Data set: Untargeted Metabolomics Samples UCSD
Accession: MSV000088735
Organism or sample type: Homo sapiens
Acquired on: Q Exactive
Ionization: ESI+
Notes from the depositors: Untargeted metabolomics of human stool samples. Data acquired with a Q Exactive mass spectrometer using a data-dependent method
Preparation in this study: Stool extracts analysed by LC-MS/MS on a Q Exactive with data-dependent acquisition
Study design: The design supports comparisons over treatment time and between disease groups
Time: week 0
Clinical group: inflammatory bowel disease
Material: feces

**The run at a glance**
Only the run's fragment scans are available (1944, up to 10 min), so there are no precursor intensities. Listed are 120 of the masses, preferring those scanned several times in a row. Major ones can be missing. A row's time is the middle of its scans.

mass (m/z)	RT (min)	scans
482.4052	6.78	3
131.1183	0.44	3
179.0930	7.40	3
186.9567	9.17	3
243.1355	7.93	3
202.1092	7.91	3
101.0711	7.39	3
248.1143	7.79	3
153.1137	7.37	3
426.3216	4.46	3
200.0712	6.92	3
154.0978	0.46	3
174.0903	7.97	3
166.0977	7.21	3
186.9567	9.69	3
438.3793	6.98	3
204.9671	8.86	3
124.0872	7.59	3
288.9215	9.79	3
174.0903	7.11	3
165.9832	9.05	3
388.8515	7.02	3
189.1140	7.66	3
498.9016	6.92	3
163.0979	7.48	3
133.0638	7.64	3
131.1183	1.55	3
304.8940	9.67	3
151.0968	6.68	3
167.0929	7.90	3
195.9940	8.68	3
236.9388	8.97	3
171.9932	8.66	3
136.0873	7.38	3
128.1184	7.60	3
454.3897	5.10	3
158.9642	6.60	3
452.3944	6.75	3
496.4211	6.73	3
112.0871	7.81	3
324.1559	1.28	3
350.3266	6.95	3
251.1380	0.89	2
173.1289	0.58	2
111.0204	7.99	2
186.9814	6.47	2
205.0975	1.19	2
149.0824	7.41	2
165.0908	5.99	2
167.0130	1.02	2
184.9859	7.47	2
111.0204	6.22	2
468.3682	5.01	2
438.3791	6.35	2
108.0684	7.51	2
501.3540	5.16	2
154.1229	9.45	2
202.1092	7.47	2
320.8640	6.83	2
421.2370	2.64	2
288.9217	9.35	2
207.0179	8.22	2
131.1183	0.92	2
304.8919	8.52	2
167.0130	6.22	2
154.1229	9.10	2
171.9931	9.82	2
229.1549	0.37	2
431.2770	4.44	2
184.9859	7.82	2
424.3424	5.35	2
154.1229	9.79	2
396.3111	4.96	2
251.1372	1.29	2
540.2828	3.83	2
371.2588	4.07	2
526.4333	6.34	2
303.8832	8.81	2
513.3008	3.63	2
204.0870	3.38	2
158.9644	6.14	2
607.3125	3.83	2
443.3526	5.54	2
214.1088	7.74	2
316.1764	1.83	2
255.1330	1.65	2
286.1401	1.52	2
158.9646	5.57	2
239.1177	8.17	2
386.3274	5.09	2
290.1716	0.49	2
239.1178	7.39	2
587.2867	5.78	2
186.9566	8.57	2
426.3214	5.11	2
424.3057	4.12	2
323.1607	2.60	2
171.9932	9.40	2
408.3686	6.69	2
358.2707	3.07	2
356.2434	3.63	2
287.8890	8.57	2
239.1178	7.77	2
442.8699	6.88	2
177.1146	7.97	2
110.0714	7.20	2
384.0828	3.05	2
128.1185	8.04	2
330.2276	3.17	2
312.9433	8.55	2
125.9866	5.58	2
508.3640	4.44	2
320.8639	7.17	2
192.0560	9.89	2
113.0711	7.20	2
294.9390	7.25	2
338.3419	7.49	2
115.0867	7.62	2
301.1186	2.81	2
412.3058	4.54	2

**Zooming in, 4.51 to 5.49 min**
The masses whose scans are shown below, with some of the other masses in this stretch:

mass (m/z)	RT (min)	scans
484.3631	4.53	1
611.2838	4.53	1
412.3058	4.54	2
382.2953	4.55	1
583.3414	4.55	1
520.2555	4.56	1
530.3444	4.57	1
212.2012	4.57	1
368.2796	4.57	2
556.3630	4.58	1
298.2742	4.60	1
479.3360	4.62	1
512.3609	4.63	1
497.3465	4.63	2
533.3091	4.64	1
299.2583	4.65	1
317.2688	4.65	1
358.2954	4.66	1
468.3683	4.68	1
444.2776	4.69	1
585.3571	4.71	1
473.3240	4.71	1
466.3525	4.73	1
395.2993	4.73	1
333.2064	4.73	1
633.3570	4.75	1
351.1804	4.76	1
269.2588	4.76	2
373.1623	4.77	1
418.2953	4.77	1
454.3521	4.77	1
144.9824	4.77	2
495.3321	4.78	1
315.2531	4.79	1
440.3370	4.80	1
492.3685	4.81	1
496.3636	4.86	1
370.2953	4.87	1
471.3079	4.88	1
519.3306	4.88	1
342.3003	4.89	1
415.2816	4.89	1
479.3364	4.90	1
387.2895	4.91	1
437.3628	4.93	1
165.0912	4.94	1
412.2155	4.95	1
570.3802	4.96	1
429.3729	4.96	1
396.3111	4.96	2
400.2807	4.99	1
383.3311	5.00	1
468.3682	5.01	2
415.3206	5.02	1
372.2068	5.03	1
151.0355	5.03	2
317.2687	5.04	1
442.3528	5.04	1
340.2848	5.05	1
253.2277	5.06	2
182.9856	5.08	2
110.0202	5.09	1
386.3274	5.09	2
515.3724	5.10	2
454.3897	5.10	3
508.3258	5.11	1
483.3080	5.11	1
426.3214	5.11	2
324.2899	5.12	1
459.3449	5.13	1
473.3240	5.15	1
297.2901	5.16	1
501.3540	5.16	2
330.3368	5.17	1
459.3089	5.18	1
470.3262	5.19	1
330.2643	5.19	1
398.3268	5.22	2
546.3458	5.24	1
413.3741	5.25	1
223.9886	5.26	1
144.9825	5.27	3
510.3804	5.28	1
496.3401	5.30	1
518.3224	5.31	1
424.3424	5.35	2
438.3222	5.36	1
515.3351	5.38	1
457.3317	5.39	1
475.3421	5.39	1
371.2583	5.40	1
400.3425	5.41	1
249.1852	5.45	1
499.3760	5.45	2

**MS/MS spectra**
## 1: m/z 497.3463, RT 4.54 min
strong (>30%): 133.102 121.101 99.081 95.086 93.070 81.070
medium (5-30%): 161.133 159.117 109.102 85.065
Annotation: Low-mass fragments fit 161.133 C12H17+, 159.117 C12H15+, 133.102 C10H13+, 121.101 C9H13+, 109.102 C8H13+, 99.081 C6H11O+, 95.086 C7H11+, 93.070 C7H9+, 85.065 C5H9O+, 81.070 C6H9+. Formula candidates: C28H49O7+ 0.28. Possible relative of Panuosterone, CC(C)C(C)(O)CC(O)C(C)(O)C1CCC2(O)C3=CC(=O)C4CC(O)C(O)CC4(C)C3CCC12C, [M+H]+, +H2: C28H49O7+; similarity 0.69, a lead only.

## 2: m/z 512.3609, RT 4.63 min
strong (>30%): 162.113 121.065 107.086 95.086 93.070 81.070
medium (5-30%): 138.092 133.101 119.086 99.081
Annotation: The ion is C28H50NO7+.
Peak formulas, by exact mass:
81.070 = C6H9+
93.070 = C7H9+
95.086 = C7H11+
99.081 = C6H11O+
107.086 = C8H11+
119.086 = C9H11+
121.065 = C8H9O+
133.101 = C10H13+
162.113 = C7H16NO3+

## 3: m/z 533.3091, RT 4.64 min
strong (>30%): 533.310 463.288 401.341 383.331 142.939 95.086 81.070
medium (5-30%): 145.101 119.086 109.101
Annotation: Low-mass fragments fit 145.101 C11H13+, 119.086 C9H11+, 109.101 C8H13+, 95.086 C7H11+, 81.070 C6H9+.

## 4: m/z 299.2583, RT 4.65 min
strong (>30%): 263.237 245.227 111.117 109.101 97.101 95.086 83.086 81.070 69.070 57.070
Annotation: The ion is C18H35O3+. Possibly formed in the source.
Peak formulas, by exact mass:
57.070 = C4H9+
69.070 = C5H9+
81.070 = C6H9+
83.086 = C6H11+
95.086 = C7H11+
97.101 = C7H13+
109.101 = C8H13+
111.117 = C8H15+
245.227 = C18H29+
263.237 = C18H31O+

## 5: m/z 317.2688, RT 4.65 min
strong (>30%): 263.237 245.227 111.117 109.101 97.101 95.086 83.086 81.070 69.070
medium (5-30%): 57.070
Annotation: Likely formula C18H36O4 ([M+H]+, ion C18H37O4+).
Peak formulas, by exact mass:
57.070 = C4H9+
69.070 = C5H9+
81.070 = C6H9+
83.086 = C6H11+
95.086 = C7H11+
97.101 = C7H13+
109.101 = C8H13+
111.117 = C8H15+
245.227 = C18H29+
263.237 = C18H31O+

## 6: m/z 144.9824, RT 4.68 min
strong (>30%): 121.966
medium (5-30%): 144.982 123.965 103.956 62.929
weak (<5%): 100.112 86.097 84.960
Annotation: Reads as inorganic or metal-containing ion.

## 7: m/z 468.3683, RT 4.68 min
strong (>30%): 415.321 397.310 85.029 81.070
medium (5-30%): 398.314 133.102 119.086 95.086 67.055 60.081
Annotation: CAR 20:2;O, C27H49NO5, [M+H]+; acylcarnitine by its class-specific fragments.
Peak formulas, by exact mass:
60.081 = C3H10N+
67.055 = C5H7+
81.070 = C6H9+
85.029 = C4H5O2+
95.086 = C7H11+
119.086 = C9H11+
133.102 = C10H13+
397.310 = C27H41O2+
415.321 = C27H43O3+

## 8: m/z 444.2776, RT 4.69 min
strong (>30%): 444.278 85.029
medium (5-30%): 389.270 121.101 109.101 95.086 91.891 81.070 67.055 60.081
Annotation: Low-mass fragments fit 121.101 C9H13+, 109.101 C8H13+, 95.086 C7H11+, 85.029 C4H5O2+, 81.070 C6H9+, 67.055 C5H7+, 60.081 C3H10N+.

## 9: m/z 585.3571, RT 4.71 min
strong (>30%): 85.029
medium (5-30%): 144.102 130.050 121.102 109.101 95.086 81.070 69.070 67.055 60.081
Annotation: Low-mass fragments fit 144.102 C7H14NO2+, 130.050 C5H8NO3+, 121.102 C9H13+, 109.101 C8H13+, 95.086 C7H11+, 85.029 C4H5O2+, 81.070 C6H9+, 69.070 C5H9+, 67.055 C5H7+, 60.081 C3H10N+. Formula candidates: C30H53N2O7S+ 0.21.

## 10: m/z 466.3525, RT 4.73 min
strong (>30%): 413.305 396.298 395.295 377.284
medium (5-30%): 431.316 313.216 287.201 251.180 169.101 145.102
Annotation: Likely formula C27H44O5 ([M+NH4]+, ion C27H48NO5+).
Peak formulas, by exact mass:
145.102 = C11H13+
169.101 = C13H13+
251.180 = C19H23+
377.284 = C27H37O+
395.295 = C27H39O2+
413.305 = C27H41O3+
431.316 = C27H43O4+
Chance of each structure for C27H44O5 [M+NH4]+:
3alpha,12alpha-Dihydroxy-7-oxo-5beta-cholestan-26-oic acid, CC(CCCC(C)C1CCC2C3C(=O)CC4CC(O)CCC4(C)C3CC(O)C12C)C(=O)O: 0.15
CC1(C)CCC(C(C)(O)C2CCC3(O)C4=CCC5CC(O)C(O)CC5(C)C4CCC23C)O1: 0.04
not listed: 0.81

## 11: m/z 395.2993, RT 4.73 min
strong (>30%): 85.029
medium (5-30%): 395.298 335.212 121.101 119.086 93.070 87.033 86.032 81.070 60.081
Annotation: Ion formula probably C23H40NO4+. What was isolated is the M+1 isotope of that ion.

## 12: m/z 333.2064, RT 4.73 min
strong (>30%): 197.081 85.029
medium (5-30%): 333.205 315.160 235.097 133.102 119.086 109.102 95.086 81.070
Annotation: The ion is C20H29O4+. Possibly formed in the source.
Peak formulas, by exact mass:
81.070 = C6H9+
85.029 = C4H5O2+
95.086 = C7H11+
109.102 = C8H13+
119.086 = C9H11+
133.102 = C10H13+
197.081 = C10H13O4+
235.097 = C13H15O4+
333.205 = C20H29O4+ (precursor)

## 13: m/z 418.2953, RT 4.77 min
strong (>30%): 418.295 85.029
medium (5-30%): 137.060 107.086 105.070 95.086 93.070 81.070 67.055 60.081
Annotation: Tentatively the lipid CAR 18:5 (C25H39NO4, [M+H]+).
Peak formulas, by exact mass:
60.081 = C3H10N+
67.055 = C5H7+
81.070 = C6H9+
85.029 = C4H5O2+
93.070 = C7H9+
95.086 = C7H11+
105.070 = C8H9+
107.086 = C8H11+
137.060 = C8H9O2+
418.295 = C25H40NO4+ (precursor)

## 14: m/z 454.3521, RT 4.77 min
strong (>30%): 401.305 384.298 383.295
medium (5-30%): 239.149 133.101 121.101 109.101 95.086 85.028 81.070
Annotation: Likely formula C26H44O5 ([M+NH4]+, ion C26H48NO5+). Likely class: Steroids and steroid derivatives.
Peak formulas, by exact mass:
81.070 = C6H9+
85.028 = C4H5O2+
95.086 = C7H11+
109.101 = C8H13+
121.101 = C9H13+
133.101 = C10H13+
383.295 = C26H39O2+
401.305 = C26H41O3+

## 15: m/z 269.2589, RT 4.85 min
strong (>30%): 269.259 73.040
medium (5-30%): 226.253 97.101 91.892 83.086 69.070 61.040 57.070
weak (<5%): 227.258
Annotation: Likely formula C16H32N2O ([M+H]+, ion C16H33N2O+).
Peak formulas, by exact mass:
57.070 = C4H9+
69.070 = C5H9+
73.040 = C2H5N2O+
83.086 = C6H11+
97.101 = C7H13+
226.253 = C15H32N+
269.259 = C16H33N2O+ (precursor)

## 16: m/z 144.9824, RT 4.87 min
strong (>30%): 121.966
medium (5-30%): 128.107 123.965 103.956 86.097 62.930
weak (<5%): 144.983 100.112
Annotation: Reads as inorganic or metal-containing ion.

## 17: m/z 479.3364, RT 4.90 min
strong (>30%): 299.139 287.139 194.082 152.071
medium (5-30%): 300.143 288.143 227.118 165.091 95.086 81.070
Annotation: Ion formula probably C28H47O6+. This scan alone may not settle the call. Much of the strong signal is not assigned to this ion.

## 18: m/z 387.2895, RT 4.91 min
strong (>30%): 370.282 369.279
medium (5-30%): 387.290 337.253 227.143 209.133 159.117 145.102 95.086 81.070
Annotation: Likely Cholic Acid, Methyl Ester, COC(=O)CCC(C)C1CCC2C3C(O)CC4CC(O)CCC4(C)C3CC(O)C12C or a close isomer (C25H42O5, [M+H-2H2O]+).
Peak formulas, by exact mass:
81.070 = C6H9+
95.086 = C7H11+
145.102 = C11H13+
159.117 = C12H15+
209.133 = C16H17+
227.143 = C16H19O+
337.253 = C24H33O+
369.279 = C25H37O2+
387.290 = C25H39O3+ (precursor)
Chance of each structure for C25H42O5 [M+H-2H2O]+:
Cholic Acid, Methyl Ester, COC(=O)CCC(C)C1CCC2C3C(O)CC4CC(O)CCC4(C)C3CC(O)C12C: 0.11
not listed: 0.89

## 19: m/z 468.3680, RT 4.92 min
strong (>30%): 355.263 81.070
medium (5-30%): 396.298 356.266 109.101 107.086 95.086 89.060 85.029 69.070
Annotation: Ion formula probably C27H50NO5+.
Peak formulas, by exact mass:
69.070 = C5H9+
81.070 = C6H9+
85.029 = C4H5O2+
95.086 = C7H11+
107.086 = C8H11+
109.101 = C8H13+
355.263 = C24H35O2+

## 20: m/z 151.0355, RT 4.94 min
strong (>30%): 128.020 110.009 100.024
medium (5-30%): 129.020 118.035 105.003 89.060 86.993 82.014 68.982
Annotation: Likely magnesium adduct ion: MgC5H7N2O2+.

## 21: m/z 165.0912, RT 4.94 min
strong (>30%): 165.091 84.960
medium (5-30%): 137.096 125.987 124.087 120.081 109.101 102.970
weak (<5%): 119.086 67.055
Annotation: Losses from the precursor: CO to 137.096. Low-mass fragments fit 137.096 C9H13O+, 124.087 C6H10N3+, 120.081 C8H10N+, 119.086 C9H11+, 109.101 C8H13+, 67.055 C5H7+.

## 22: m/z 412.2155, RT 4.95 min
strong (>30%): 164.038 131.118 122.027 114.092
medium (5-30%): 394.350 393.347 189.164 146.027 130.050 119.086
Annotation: Ion formula probably C21H34NO5S+.
Peak formulas, by exact mass:
114.092 = C6H12NO+
119.086 = C9H11+
122.027 = C3H8NO2S+
130.050 = C5H8NO3+
146.027 = C5H8NO2S+
164.038 = C5H10NO3S+
189.164 = C14H21+

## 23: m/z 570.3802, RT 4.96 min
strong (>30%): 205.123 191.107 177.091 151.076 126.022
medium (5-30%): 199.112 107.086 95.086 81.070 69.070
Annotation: Ion formula probably C34H52NO6+.
Peak formulas, by exact mass:
69.070 = C5H9+
81.070 = C6H9+
95.086 = C7H11+
107.086 = C8H11+
151.076 = C9H11O2+
177.091 = C11H13O2+
191.107 = C12H15O2+
199.112 = C14H15O+
205.123 = C13H17O2+

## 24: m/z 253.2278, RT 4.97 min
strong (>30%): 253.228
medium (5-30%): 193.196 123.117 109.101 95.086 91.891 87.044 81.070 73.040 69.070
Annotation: Ion formula probably C15H29N2O+. This scan alone may not settle the call.
Peak formulas, by exact mass:
69.070 = C5H9+
73.040 = C2H5N2O+
81.070 = C6H9+
95.086 = C7H11+
109.101 = C8H13+
123.117 = C9H15+
193.196 = C14H25+
253.228 = C15H29N2O+ (precursor)
Chance of each structure:
CC(C)C=C1CCCCC1N(C)C(=O)NC(C)C as [M+H]+: 0.18
CC1(C)C2CCC(C2)C1(C)NC(=O)C[N+](C)(C)C as [M]+: 0.08
not listed: 0.74

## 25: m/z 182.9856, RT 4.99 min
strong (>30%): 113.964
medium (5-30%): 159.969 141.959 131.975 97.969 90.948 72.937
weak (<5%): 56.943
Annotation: Reads as inorganic or metal-containing ion.

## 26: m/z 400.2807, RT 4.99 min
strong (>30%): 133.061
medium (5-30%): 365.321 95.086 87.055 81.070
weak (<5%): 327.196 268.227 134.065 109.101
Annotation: [M+H]+ of C20H37N3O5; a weak lead is CCCCCCCCCCCCCC(=O)NCC(=O)NC(CC(N)=O)C(=O)O or something close to it.
Peak formulas, by exact mass:
81.070 = C6H9+
87.055 = C3H7N2O+
95.086 = C7H11+
109.101 = C8H13+
133.061 = C4H9N2O3+
268.227 = C16H30NO2+

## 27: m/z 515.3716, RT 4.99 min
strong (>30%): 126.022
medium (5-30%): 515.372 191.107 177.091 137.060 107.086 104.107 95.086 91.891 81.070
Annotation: Low-mass fragments fit 107.086 C8H11+, 104.107 C5H14NO+, 95.086 C7H11+, 81.070 C6H9+.

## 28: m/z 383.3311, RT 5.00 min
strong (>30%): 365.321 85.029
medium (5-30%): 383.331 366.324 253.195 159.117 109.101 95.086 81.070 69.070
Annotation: Likely formula C27H46O3 ([M+H-2H2O]+, ion C27H43O+).
Peak formulas, by exact mass:
69.070 = C5H9+
81.070 = C6H9+
95.086 = C7H11+
109.101 = C8H13+
159.117 = C12H15+
253.195 = C19H25+
365.321 = C27H41+
383.331 = C27H43O+ (precursor)

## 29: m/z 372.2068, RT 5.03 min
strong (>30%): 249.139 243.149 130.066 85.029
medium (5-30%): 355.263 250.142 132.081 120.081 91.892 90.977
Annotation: Low-mass fragments fit 132.081 C9H10N+, 130.066 C9H8N+, 120.081 C8H10N+, 85.029 C4H5O2+.

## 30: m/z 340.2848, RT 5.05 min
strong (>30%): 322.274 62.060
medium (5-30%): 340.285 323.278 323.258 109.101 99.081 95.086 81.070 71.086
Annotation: Likely formula C20H37NO3 ([M+H]+, ion C20H38NO3+). Likely class: Organonitrogen compounds.
Peak formulas, by exact mass:
62.060 = C2H8NO+
71.086 = C5H11+
81.070 = C6H9+
95.086 = C7H11+
99.081 = C6H11O+
109.101 = C8H13+
322.274 = C20H36NO2+
323.258 = C20H35O3+
340.285 = C20H38NO3+ (precursor)

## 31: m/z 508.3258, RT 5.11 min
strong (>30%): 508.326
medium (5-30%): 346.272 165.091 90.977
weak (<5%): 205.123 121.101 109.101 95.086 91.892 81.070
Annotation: Ion formula probably C26H47NNaO7+. Another ion of the same compound would help confirm this.
Peak formulas, by exact mass:
81.070 = C6H9+
95.086 = C7H11+
109.101 = C8H13+
121.101 = C9H13+
165.091 = C10H13O2+
205.123 = C13H17O2+
346.272 = C20H37NNaO2+
508.326 = C26H47NNaO7+ (precursor)

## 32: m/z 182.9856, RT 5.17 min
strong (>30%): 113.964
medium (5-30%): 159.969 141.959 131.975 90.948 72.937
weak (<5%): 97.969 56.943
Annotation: Reads as inorganic or metal-containing ion.

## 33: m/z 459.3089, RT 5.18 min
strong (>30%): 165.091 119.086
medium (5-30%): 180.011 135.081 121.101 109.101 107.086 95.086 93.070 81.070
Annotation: Ion formula probably C26H44NaO5+. Another ion of the same compound would help confirm this.
Peak formulas, by exact mass:
81.070 = C6H9+
93.070 = C7H9+
95.086 = C7H11+
107.086 = C8H11+
109.101 = C8H13+
119.086 = C9H11+
121.101 = C9H13+
135.081 = C9H11O+
165.091 = C10H13O2+

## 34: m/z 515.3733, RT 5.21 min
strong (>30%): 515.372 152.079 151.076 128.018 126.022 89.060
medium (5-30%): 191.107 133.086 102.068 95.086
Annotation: Low-mass fragments fit 133.086 C6H13O3+, 95.086 C7H11+, 89.060 C4H9O2+.

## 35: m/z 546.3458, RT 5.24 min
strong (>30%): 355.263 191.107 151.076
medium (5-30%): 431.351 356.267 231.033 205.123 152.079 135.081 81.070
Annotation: Ion formula probably C28H52NO7S+.
Peak formulas, by exact mass:
81.070 = C6H9+
135.081 = C9H11O+
151.076 = C9H11O2+
191.107 = C12H15O2+
205.123 = C13H17O2+
231.033 = C9H11O5S+

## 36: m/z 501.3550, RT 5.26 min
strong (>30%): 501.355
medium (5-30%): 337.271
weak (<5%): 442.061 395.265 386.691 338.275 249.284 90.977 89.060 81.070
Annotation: Likely formula C29H50O5 ([M+Na]+, ion C29H50NaO5+). Another ion of the same compound would help confirm this.
Peak formulas, by exact mass:
81.070 = C6H9+
337.271 = C19H38NaO3+
501.355 = C29H50NaO5+ (precursor)

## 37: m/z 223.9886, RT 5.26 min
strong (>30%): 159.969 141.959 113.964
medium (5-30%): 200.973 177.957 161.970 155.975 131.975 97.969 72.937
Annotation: Reads as inorganic or metal-containing ion.

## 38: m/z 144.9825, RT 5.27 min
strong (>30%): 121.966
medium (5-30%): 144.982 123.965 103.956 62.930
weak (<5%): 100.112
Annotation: Reads as inorganic or metal-containing ion.

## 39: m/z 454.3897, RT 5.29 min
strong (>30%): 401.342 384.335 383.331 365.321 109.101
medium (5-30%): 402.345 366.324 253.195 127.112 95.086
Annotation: Likely formula C27H48O4 ([M+NH4]+, ion C27H52NO4+).
Peak formulas, by exact mass:
95.086 = C7H11+
109.101 = C8H13+
127.112 = C8H15O+
365.321 = C27H41+
383.331 = C27H43O+
401.342 = C27H45O2+
Chance of each structure for C27H48O4 [M+NH4]+:
Cholestane-3,7,12,25-tetrol, CC(CCCC(C)(C)O)C1CCC2C3C(O)CC4CC(O)CCC4(C)C3CC(O)C12C: 0.11
5beta-cholestane-3alpha,7alpha,12alpha,26-tetrol, CC(CO)CCCC(C)C1CCC2C3C(O)CC4CC(O)CCC4(C)C3CC(O)C12C: 0.08
5beta-cholestane-3alpha,7alpha,12alpha,24-tetrol, CC(C)C(O)CCC(C)C1CCC2C3C(O)CC4CC(O)CCC4(C)C3CC(O)C12C: 0.05
5beta-Cholestane-3alpha,7alpha,12alpha,23-tetrol, CC(C)CC(O)CC(C)C1CCC2C3C(O)CC4CC(O)CCC4(C)C3CC(O)C12C: 0.03
not listed: 0.73

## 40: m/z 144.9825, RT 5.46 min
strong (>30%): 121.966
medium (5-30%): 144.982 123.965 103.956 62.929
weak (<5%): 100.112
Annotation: Reads as inorganic or metal-containing ion.

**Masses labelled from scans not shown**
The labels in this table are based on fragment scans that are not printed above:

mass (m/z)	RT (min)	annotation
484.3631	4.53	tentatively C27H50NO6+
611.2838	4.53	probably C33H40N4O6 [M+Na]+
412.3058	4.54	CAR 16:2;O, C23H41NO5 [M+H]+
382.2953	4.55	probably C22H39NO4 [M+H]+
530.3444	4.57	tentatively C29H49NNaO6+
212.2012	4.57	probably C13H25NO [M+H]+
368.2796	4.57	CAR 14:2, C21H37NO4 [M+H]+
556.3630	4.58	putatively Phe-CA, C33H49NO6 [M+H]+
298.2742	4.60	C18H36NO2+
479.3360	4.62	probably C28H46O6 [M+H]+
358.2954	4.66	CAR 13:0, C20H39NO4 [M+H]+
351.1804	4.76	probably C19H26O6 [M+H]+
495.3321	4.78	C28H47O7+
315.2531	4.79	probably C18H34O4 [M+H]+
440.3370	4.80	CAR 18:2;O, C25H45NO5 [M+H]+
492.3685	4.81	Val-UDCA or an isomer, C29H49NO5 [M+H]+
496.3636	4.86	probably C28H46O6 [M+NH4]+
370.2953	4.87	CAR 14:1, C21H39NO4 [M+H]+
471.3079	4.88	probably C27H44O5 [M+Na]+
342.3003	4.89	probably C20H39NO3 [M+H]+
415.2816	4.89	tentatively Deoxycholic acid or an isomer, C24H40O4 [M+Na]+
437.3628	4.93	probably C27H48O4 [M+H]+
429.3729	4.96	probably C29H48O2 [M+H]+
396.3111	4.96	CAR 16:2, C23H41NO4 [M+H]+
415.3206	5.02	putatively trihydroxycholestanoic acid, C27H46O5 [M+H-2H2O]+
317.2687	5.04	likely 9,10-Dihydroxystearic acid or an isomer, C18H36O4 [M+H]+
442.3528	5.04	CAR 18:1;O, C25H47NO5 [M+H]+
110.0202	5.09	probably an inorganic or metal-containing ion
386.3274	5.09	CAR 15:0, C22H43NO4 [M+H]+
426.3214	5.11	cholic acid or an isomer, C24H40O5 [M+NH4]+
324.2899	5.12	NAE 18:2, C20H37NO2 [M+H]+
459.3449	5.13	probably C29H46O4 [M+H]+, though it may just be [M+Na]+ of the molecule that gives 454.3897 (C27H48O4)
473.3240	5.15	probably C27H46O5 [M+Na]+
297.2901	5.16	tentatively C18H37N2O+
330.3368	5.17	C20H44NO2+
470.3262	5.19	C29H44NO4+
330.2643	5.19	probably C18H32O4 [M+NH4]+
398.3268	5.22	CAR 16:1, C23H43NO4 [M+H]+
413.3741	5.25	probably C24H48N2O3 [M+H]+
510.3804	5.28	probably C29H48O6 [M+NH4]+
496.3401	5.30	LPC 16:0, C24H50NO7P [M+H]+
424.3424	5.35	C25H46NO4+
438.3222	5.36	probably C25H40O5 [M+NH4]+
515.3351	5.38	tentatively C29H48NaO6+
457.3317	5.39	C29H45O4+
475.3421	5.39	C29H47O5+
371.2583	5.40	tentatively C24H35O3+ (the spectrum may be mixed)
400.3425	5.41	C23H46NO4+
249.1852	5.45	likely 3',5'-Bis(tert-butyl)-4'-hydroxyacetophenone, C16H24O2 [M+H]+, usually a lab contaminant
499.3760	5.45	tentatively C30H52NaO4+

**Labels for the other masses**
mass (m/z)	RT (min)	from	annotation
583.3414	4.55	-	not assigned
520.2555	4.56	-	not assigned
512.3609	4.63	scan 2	C28H50NO7+
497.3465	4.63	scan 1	not assigned
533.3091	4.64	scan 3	not assigned
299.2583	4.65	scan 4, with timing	probably [M+H-H2O]+ of the molecule that gives 317.2688 (C18H36O4)
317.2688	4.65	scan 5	probably C18H36O4 [M+H]+
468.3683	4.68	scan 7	CAR 20:2;O, C27H49NO5 [M+H]+
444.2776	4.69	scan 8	not assigned
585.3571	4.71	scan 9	not assigned
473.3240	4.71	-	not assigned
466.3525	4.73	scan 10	probably C27H44O5 [M+NH4]+
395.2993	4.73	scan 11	perhaps an isotope peak of C23H40NO4+
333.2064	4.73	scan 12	C20H29O4+
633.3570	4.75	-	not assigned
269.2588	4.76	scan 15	probably C16H32N2O [M+H]+
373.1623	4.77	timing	probably [M+Na]+ of the molecule that gives 351.1804 (C19H26O6)
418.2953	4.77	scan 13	tentatively CAR 18:5, C25H39NO4 [M+H]+
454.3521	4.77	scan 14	probably C26H44O5 [M+NH4]+
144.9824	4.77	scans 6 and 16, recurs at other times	probably an inorganic or metal-containing ion (perhaps background, or a peak's tail)
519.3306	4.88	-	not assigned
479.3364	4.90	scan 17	tentatively C28H47O6+ (the spectrum may be mixed)
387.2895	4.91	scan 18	likely Cholic Acid, Methyl Ester or an isomer, C25H42O5 [M+H-2H2O]+
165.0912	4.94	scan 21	not assigned
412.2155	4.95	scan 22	tentatively C21H34NO5S+
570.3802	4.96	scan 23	tentatively C34H52NO6+
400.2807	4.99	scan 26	tentatively CCCCCCCCCCCCCC(=O)NCC(=O)NC(CC(N)=O)C(=O)O or an isomer, C20H37N3O5 [M+H]+
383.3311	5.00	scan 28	probably C27H46O3 [M+H-2H2O]+
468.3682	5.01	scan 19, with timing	probably [M+NH4]+ of the molecule that gives 415.3206 (putatively trihydroxycholestanoic acid)
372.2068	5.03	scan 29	not assigned
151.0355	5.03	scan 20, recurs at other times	probably a magnesium adduct ion (perhaps background, or a peak's tail)
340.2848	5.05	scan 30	probably C20H37NO3 [M+H]+
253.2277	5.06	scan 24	tentatively C15H29N2O+
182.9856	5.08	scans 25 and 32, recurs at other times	probably an inorganic or metal-containing ion (perhaps background, or a peak's tail)
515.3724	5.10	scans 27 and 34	not assigned
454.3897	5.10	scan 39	probably C27H48O4 [M+NH4]+
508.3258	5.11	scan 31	tentatively C26H47NNaO7+
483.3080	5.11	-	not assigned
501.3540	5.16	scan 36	probably C29H50O5 [M+Na]+
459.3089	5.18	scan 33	tentatively C26H44NaO5+
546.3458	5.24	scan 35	tentatively C28H52NO7S+
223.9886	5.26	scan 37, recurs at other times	probably an inorganic or metal-containing ion (perhaps background, or a peak's tail)
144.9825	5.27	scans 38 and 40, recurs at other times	probably an inorganic or metal-containing ion (perhaps background, or a peak's tail)
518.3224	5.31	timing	probably [M+Na]+ of the molecule that gives 496.3401 (LPC 16:0)

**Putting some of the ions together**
- At 4.65 min, 2 masses probably come from one molecule, C18H36O4: 317.2688 [M+H]+ and 299.2583 [M+H-H2O]+.
- At 4.76 min, 2 masses probably come from one molecule, C19H26O6: 351.1804 [M+H]+ and 373.1623 [M+Na]+.
- At 5.02 min, 2 masses probably come from one molecule, putatively trihydroxycholestanoic acid (C27H46O5): 415.3206 [M+H-2H2O]+ and 468.3682 [M+NH4]+.
- At 5.30 min, 2 masses probably come from one molecule, LPC 16:0 (C24H50NO7P): 496.3401 [M+H]+ and 518.3224 [M+Na]+.